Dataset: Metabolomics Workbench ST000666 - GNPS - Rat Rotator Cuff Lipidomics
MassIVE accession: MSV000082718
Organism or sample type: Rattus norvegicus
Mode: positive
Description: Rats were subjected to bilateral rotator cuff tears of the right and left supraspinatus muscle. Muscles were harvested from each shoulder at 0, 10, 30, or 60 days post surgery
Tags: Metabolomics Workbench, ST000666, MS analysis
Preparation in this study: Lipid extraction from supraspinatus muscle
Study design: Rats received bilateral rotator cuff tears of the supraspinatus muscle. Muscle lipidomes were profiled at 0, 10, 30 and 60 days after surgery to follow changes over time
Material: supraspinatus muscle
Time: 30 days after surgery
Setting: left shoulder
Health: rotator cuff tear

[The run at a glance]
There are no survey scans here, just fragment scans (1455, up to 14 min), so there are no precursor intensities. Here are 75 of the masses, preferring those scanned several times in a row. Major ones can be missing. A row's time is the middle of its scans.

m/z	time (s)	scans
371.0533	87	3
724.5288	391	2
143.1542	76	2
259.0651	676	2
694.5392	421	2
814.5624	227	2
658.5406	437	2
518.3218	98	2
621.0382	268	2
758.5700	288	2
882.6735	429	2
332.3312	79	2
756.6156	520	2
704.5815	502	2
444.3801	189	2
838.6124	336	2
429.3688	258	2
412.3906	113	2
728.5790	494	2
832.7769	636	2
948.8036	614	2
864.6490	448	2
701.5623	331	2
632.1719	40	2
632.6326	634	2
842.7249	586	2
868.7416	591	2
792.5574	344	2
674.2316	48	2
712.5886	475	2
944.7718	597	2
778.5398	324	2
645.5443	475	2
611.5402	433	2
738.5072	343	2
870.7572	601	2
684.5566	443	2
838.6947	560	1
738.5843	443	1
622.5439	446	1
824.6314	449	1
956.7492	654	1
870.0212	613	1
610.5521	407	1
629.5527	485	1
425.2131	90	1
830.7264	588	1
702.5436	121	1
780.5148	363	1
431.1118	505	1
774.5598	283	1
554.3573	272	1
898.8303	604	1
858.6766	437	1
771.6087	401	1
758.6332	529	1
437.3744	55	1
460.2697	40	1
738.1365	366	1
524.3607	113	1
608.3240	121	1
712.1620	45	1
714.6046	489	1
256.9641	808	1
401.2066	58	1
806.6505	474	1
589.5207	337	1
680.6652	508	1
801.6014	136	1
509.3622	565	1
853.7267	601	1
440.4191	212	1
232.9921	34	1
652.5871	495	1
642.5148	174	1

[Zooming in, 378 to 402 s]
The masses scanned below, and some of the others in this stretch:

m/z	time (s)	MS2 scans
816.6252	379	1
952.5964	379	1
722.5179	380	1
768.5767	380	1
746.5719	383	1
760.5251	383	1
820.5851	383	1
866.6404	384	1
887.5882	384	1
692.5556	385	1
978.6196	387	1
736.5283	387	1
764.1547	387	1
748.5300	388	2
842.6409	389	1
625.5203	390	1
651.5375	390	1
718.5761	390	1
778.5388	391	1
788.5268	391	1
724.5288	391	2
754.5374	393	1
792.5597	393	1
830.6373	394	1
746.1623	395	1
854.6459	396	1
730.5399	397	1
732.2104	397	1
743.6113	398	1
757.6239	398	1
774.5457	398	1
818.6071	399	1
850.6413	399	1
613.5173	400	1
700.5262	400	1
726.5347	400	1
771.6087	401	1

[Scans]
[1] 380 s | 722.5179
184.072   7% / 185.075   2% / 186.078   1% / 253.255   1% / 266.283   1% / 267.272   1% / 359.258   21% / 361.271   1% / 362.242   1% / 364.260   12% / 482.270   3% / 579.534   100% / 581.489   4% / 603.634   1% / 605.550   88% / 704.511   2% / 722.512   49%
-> Composition C41H73NO7P+; not identified further.
Assigned peaks: m/z 359.258 C23H35O3+; m/z 364.260 C22H36O4+•; m/z 579.534 C37H71O4+ loss of C4H2NO3P; m/z 605.550 C39H73O4+ loss of C2NO3P; m/z 722.512 C41H73NO7P+ precursor

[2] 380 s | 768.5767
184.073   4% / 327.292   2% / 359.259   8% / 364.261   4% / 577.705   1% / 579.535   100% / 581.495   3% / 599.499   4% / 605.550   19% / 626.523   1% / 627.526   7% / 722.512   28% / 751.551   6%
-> Lipid: PG 34:0 (C40H79O10P, [M+NH4]+). Only the total of carbons and double bonds is known.
Assigned peaks: m/z 359.259 C23H35O3+; m/z 364.261 C18H39NO4P+; m/z 579.535 C37H71O4+; m/z 605.550 C39H73O4+; m/z 751.551 C40H80O10P+ loss of NH3

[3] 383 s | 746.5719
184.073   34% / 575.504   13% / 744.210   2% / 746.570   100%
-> Ion C41H81NO8P+, likely [M+H]+ of C41H80NO8P; structure open.
Assigned peaks: m/z 184.073 C5H15NO4P+; m/z 575.504 C37H67O4+; m/z 746.570 C41H81NO8P+ precursor

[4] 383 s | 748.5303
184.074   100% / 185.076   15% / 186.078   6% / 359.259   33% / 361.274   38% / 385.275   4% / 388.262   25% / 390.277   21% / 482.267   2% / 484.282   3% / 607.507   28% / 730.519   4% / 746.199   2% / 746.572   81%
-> Composition C43H75NO7P+; not identified further. Likely class: Glycerophospholipids.
Assigned peaks: m/z 184.074 C5H15NO4P+; m/z 359.259 C23H35O3+; m/z 361.274 C23H37O3+; m/z 390.277 C20H41NO4P+

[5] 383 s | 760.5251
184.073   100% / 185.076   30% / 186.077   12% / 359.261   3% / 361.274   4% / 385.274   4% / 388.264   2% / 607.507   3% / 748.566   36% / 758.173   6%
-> [M+H]+ of PC O-36:8, C44H74NO7P (rule-based lipid annotation). Only the total of carbons and double bonds is known.
Assigned peaks: m/z 184.073 C5H15NO4P+

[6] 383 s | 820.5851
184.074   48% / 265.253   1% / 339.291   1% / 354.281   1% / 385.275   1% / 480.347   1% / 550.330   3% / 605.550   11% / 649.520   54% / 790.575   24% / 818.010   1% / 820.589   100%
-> Composition C47H83NO8P+; not identified further.
Assigned peaks: m/z 184.074 C5H15NO4P+; m/z 550.330 C30H49NO6P+; m/z 605.550 C39H73O4+; m/z 790.575 C46H81NO7P+ loss of CH2O; m/z 820.589 C47H83NO8P+ precursor

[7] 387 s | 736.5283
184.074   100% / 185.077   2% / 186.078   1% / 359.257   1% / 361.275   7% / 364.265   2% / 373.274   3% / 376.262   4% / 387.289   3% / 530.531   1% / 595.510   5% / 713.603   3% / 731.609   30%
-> Lipid: PC O-34:6 (C42H74NO7P, [M+H]+).
Assigned peaks: m/z 184.074 C5H15NO4P+; m/z 361.275 C23H37O3+; m/z 376.262 C19H39NO4P+; m/z 595.510 C40H67O3+ loss of C2H8NO4P

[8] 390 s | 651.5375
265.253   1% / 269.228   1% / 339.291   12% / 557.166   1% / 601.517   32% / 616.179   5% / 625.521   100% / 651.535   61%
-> Formula candidates: C43H71O4+, score 0.35.

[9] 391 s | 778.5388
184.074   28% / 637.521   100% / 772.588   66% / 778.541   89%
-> Composition C44H77NO8P+; not identified further.
Assigned peaks: m/z 184.074 C5H15NO4P+; m/z 637.521 C42H69O4+ loss of C2H8NO4P; m/z 778.541 C44H77NO8P+ precursor

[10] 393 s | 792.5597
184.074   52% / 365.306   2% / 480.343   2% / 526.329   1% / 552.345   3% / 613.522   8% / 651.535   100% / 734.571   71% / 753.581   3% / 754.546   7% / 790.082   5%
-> Precursor ion composition C45H79NO8P+; no structure assigned.
Assigned peaks: m/z 184.074 C5H15NO4P+; m/z 613.522 C40H69O4+ loss of C5H10NO4P; m/z 651.535 C43H71O4+ loss of C2H8NO4P

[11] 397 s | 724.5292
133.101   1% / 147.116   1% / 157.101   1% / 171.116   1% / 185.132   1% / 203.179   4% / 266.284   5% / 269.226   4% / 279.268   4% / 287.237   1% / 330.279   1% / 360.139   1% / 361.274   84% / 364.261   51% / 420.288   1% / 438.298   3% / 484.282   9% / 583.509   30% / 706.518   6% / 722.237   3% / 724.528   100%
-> Tentatively the lipid PE O-36:5 (C41H74NO7P, [M+H]+).
Assigned peaks: m/z 203.179 C15H23+; m/z 266.284 C18H36N+; m/z 269.226 C20H29+; m/z 279.268 C19H35O+; m/z 361.274 C23H37O3+; m/z 364.261 C18H39NO4P+; m/z 484.282 C25H43NO6P+; m/z 583.509 C39H67O3+ loss of C2H8NO4P; m/z 706.518 C41H73NO6P+ loss of H2O; m/z 724.528 C41H75NO7P+ precursor

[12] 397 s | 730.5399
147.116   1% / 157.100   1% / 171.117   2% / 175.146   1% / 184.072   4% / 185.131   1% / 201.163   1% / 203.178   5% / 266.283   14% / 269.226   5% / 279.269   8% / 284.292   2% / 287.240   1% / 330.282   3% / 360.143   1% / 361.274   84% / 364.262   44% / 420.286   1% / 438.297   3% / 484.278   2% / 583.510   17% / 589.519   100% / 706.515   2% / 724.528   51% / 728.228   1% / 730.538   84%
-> Fragments are those of a phosphatidylethanolamine. Mass fits PE 35:2, C40H76NO8P, as [M+H]+.
Assigned peaks: m/z 266.283 C18H36N+; m/z 269.226 C20H29+; m/z 279.269 C19H35O+; m/z 361.274 C23H37O3+; m/z 364.262 C18H39NO4P+; m/z 583.510 C39H67O3+; m/z 589.519 C38H69O4+ loss of C2H8NO4P; m/z 730.538 C40H77NO8P+ precursor

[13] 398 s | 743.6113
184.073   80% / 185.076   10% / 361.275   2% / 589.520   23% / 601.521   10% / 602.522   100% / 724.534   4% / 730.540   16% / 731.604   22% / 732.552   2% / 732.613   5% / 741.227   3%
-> SM 37:2;O2, C42H83N2O6P, [M+H]+; sphingomyelin by its class-specific fragments.
Assigned peaks: m/z 184.073 C5H15NO4P+

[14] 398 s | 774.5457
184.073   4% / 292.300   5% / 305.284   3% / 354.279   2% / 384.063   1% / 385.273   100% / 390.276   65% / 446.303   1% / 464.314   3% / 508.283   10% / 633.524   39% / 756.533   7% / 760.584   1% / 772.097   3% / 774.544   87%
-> Ion C45H77NO7P+, likely [M+H]+ of C45H76NO7P; structure open.
Assigned peaks: m/z 292.300 C20H38N+; m/z 390.276 C20H41NO4P+; m/z 508.283 C27H43NO6P+; m/z 633.524 C43H69O3+ loss of C2H8NO4P; m/z 756.533 C45H75NO6P+ loss of H2O; m/z 774.544 C45H77NO7P+ precursor

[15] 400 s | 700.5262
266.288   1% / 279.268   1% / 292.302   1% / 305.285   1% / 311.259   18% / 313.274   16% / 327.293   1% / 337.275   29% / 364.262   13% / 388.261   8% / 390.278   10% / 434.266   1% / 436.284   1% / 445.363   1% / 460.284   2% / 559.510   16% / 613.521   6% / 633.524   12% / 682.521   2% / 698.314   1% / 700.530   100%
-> Formula candidates: C39H75NO7P+, score 0.33; C41H70N3O6+, score 0.09. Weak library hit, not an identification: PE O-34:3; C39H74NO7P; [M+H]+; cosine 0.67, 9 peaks. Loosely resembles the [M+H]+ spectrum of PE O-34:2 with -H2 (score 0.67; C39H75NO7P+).

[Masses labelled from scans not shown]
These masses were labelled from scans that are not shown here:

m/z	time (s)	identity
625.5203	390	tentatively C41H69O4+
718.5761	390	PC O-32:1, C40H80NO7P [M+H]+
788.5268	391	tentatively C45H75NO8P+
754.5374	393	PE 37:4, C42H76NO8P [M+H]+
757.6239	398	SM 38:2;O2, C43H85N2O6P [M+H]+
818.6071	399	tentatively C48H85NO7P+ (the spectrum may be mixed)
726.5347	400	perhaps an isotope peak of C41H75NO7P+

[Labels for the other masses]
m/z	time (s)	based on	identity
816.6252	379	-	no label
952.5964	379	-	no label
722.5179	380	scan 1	C41H73NO7P+
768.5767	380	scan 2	PG 34:0 or its isomer BMP, C40H79O10P [M+NH4]+
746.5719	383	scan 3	probably C41H80NO8P [M+H]+
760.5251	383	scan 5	PC O-36:8, C44H74NO7P [M+H]+
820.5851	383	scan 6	C47H83NO8P+
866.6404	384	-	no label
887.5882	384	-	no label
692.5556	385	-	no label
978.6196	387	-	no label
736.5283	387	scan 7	PC O-34:6, C42H74NO7P [M+H]+
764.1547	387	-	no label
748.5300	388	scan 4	C43H75NO7P+
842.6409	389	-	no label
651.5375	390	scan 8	no label
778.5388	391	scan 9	C44H77NO8P+
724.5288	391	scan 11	tentatively PE O-36:5, C41H74NO7P [M+H]+
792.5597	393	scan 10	C45H79NO8P+
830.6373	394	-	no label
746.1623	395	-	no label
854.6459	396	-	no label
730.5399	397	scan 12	PE 35:2, C40H76NO8P [M+H]+
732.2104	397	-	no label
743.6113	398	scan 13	SM 37:2;O2, C42H83N2O6P [M+H]+
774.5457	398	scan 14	probably C45H76NO7P [M+H]+
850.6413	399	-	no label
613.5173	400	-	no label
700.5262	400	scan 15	no label
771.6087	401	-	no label